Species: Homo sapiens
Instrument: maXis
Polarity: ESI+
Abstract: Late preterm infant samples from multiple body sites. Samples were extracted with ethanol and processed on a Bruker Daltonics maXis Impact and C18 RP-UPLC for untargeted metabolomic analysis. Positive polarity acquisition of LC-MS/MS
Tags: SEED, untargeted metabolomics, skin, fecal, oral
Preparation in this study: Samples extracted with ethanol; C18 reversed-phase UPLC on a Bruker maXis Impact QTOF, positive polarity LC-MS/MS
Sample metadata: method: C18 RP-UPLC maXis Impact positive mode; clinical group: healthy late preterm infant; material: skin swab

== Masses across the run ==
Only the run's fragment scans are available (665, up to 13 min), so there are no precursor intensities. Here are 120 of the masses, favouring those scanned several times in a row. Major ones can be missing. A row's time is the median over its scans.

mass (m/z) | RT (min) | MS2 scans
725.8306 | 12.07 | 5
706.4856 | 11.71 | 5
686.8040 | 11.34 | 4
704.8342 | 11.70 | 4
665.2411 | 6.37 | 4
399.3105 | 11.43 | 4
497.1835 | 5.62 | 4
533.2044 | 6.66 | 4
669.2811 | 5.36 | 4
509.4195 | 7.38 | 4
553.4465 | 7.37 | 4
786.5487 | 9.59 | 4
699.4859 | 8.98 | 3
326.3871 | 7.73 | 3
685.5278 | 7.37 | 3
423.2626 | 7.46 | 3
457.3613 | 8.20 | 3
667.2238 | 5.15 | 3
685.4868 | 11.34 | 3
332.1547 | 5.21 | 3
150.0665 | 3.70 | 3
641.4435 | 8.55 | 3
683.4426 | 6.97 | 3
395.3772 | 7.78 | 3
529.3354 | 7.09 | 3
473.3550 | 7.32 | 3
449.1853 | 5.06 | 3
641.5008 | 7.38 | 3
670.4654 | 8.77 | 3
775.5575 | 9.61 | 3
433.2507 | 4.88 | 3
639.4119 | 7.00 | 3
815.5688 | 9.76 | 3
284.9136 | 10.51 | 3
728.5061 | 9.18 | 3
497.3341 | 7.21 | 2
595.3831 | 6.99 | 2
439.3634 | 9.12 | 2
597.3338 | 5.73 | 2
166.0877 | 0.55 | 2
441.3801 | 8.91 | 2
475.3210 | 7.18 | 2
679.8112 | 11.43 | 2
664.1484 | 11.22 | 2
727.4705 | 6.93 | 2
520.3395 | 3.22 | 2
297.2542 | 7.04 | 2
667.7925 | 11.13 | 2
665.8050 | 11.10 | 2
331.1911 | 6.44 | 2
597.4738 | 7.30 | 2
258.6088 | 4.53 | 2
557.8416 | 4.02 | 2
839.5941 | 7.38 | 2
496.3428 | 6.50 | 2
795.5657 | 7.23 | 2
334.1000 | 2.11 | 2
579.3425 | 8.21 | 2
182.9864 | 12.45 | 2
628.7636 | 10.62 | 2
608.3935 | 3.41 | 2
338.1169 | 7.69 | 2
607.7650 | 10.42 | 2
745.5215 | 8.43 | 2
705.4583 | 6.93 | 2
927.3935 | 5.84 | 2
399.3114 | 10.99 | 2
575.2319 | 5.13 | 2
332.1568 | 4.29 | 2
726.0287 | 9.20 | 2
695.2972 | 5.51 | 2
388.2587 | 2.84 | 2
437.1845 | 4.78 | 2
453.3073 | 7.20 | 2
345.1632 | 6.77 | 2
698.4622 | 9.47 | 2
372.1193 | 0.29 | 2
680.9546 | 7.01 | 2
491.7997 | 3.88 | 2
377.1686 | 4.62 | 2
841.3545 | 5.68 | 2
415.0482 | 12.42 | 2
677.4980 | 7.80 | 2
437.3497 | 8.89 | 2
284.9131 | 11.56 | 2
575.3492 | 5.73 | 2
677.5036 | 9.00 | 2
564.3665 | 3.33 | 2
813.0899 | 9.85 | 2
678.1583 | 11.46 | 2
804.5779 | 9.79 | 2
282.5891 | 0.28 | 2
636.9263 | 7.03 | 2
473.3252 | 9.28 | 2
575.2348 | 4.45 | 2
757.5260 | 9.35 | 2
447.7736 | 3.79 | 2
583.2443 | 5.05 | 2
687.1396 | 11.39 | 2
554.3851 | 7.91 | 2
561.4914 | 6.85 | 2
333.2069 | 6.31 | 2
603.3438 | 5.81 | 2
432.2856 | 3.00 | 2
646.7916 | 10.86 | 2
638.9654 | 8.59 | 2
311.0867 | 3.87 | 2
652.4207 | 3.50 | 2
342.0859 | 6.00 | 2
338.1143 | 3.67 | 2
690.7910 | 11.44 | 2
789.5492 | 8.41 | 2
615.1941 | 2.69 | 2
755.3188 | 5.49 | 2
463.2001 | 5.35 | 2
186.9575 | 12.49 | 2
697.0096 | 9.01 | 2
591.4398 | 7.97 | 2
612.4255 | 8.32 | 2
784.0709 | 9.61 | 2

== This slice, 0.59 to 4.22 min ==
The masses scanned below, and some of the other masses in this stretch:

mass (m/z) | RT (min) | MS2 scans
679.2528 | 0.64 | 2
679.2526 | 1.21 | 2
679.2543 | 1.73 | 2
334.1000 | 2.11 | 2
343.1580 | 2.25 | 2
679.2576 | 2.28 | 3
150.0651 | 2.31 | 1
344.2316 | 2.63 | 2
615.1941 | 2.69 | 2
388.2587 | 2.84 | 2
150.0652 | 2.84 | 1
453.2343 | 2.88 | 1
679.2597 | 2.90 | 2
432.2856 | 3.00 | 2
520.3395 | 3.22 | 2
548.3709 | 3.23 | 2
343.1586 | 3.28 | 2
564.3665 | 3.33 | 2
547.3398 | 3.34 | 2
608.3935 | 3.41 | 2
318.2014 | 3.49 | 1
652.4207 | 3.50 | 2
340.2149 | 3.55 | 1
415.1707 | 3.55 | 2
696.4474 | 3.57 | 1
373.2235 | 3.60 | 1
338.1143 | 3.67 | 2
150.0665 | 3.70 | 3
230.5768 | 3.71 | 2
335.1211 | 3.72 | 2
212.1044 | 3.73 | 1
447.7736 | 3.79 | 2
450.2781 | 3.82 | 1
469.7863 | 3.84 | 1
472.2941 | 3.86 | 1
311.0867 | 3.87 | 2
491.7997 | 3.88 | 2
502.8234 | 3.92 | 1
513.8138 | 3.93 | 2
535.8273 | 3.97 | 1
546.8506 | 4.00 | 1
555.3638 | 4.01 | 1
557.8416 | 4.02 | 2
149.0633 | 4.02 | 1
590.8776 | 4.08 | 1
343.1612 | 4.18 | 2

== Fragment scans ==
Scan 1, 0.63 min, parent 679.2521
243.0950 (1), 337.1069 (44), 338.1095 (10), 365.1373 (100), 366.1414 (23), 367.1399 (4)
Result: Candidate ion formulas, none certain: C40H39O10+, score 0.12.

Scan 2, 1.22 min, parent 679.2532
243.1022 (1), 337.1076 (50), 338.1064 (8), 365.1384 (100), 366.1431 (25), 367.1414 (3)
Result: Candidate ion formulas, none certain: C40H39O10+, score 0.16.

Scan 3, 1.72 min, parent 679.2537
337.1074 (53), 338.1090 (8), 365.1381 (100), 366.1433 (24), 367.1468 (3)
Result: Candidate ion formulas, none certain: C40H39O10+, score 0.14.

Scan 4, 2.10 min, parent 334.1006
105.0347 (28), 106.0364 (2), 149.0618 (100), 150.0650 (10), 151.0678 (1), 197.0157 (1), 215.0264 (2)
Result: Not annotated.

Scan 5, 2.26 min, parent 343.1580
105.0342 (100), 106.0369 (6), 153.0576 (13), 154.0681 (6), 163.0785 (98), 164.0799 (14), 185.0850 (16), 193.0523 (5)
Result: Composition C20H23O5+; not identified further. This scan alone may not settle the call. Some main peaks are unassigned, so the spectrum may be mixed.

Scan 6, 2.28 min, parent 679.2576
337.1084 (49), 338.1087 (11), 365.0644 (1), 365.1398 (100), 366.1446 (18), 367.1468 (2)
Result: Candidate ion formulas, none certain: C33H43O15+, score 0.31.

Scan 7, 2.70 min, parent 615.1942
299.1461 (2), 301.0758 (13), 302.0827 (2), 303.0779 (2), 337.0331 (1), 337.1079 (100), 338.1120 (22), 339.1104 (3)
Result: Candidate ion formulas, none certain: C27H35O16+, score 0.52. If right, neutral C27H34O16, [M+H]+. If C27H35O16+: assigned ions: 337.1079 C20H17O5+, 301.0758 C9H17O11+.

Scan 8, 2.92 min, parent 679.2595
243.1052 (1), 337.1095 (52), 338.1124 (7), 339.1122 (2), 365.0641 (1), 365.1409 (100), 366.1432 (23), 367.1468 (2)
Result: Candidate ion formulas, none certain: C33H43O15+, score 0.51; C31H44NaO15+, score 0.12. If right, neutral C33H42O15, [M+H]+.

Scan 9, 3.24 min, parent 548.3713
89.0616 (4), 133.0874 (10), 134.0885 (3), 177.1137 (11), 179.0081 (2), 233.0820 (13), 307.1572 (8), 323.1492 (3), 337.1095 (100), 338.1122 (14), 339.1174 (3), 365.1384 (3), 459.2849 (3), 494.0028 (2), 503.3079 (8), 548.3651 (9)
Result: Tentative composition C24H54NO12+. This scan alone may not settle the call. Some main peaks are unassigned, so the spectrum may be mixed.

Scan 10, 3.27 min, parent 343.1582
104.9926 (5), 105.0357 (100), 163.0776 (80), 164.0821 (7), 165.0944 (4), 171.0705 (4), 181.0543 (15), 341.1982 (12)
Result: Tentative composition C20H23O5+. This scan alone may not settle the call. Some main peaks are unassigned, so the spectrum may be mixed.

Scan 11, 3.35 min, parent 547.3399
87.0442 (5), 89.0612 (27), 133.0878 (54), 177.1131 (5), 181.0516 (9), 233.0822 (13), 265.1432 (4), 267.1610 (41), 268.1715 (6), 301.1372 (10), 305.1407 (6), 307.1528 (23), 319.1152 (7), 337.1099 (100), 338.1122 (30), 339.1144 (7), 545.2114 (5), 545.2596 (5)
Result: Composition C24H51O13+; not identified further. Some main peaks are unassigned, so the spectrum may be mixed.

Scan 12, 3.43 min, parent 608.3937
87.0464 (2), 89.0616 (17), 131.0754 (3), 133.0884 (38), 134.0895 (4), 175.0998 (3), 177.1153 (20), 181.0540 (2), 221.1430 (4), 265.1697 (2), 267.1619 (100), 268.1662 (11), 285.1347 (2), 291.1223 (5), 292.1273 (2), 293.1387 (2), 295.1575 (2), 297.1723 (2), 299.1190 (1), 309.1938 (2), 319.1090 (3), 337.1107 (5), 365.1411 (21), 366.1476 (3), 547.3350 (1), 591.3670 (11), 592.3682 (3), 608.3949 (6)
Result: Tentative composition C26H58NO14+. This scan alone may not settle the call.
Peak formulas, by exact mass:
- 89.0616 C4H9O2+
- 291.1223 C16H19O5+

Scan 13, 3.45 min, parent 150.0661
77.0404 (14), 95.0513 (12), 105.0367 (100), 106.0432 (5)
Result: Likely formula C7H7N3O ([M+H]+, ion C7H8N3O+). Some main peaks are unassigned, so the spectrum may be mixed.

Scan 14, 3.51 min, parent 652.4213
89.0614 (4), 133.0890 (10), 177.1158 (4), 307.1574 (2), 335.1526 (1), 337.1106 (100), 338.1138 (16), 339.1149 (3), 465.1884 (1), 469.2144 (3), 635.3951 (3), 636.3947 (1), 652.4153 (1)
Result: Candidate ion formulas, none certain: C39H58NO7+, score 0.17.

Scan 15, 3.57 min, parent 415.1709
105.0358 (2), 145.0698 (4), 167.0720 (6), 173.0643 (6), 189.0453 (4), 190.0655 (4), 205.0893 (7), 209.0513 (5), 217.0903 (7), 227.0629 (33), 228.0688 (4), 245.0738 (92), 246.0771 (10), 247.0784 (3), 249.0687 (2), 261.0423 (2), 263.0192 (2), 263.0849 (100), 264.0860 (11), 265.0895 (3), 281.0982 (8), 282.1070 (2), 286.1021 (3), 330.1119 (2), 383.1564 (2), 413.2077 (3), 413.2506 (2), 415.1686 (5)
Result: Candidate ion formulas, none certain: C22H27N2O4S+, score 0.15.

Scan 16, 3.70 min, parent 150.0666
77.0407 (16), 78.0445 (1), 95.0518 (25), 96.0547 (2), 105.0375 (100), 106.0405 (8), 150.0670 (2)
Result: Likely formula C7H7N3O ([M+H]+, ion C7H8N3O+). Some main peaks are unassigned, so the spectrum may be mixed.

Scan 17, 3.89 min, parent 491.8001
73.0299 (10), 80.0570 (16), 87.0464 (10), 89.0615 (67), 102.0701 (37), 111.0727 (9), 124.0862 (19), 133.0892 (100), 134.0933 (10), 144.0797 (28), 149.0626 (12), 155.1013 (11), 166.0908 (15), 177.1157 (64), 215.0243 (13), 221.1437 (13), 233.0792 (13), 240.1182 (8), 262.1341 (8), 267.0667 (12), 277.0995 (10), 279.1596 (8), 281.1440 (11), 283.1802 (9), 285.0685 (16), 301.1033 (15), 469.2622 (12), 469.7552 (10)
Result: By mass alone: 89.0615 C4H9O2+, 73.0299 C3H5O2+.

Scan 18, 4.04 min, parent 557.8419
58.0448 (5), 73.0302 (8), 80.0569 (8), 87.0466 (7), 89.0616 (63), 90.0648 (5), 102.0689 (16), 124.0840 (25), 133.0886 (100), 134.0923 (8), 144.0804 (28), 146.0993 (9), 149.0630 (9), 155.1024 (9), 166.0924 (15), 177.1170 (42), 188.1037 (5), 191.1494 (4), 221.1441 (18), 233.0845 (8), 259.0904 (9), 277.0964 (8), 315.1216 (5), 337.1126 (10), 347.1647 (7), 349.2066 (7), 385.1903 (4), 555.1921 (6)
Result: By mass alone: 89.0616 C4H9O2+, 73.0302 C3H5O2+.

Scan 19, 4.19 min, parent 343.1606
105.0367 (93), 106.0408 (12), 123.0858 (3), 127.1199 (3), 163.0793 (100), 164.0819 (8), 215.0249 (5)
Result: Tentative composition C18H20FN4O2+. This scan alone may not settle the call.
Peak formulas, by exact mass:
- 105.0367 C4H6FO2+

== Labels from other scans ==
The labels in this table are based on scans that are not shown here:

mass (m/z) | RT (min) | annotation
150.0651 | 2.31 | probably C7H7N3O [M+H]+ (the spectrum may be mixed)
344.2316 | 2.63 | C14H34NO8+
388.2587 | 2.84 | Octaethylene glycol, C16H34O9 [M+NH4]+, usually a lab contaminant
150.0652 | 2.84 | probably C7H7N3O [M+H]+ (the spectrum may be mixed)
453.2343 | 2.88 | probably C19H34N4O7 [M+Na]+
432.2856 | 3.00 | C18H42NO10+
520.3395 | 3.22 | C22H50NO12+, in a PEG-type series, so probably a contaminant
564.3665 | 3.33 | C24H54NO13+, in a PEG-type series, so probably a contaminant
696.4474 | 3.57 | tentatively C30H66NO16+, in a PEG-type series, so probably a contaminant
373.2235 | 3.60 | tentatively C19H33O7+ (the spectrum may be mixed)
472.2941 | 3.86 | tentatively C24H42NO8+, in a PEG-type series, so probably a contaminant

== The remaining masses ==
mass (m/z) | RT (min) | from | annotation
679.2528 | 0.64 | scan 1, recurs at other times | no label (perhaps background, or a peak's tail)
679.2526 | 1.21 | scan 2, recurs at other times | no label (perhaps background, or a peak's tail)
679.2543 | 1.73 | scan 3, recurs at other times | no label (perhaps background, or a peak's tail)
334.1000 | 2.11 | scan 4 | no label
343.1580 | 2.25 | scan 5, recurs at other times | probably C20H23O5+ (the spectrum may be mixed) (perhaps background, or a peak's tail)
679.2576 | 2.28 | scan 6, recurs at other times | no label (perhaps background, or a peak's tail)
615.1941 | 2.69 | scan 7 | no label
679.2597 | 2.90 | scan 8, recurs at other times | no label (perhaps background, or a peak's tail)
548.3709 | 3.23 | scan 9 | tentatively C24H54NO12+ (the spectrum may be mixed)
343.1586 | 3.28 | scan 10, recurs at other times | tentatively C20H23O5+ (the spectrum may be mixed) (perhaps background, or a peak's tail)
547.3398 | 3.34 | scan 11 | probably C24H51O13+ (the spectrum may be mixed)
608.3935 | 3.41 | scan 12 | tentatively C26H58NO14+, in a PEG-type series, so probably a contaminant
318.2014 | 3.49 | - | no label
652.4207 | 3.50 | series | probably a PEG-type polymer or detergent, in a series 44.026 Da apart in neutral mass
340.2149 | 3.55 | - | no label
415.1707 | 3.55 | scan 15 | no label
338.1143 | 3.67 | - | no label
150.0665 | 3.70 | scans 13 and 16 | probably C7H7N3O [M+H]+ (the spectrum may be mixed)
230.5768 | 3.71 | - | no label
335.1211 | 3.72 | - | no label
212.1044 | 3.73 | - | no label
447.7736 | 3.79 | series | probably a PEG-type polymer or detergent, in a series 44.026 Da apart in neutral mass
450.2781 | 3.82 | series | probably a PEG-type polymer or detergent, in a series 44.026 Da apart in neutral mass
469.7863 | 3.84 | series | probably a PEG-type polymer or detergent, in a series 44.026 Da apart in neutral mass
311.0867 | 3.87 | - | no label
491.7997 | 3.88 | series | probably a PEG-type polymer or detergent, in a series 44.026 Da apart in neutral mass
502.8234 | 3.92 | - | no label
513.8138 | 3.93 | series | probably a PEG-type polymer or detergent, in a series 44.026 Da apart in neutral mass
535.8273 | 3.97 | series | probably a PEG-type polymer or detergent, in a series 44.026 Da apart in neutral mass
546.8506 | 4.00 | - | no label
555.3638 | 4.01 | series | probably a PEG-type polymer or detergent, in a series 44.026 Da apart in neutral mass
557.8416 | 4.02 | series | probably a PEG-type polymer or detergent, in a series 44.026 Da apart in neutral mass
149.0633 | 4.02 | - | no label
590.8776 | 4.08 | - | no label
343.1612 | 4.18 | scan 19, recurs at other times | tentatively C18H20FN4O2+ (perhaps background, or a peak's tail)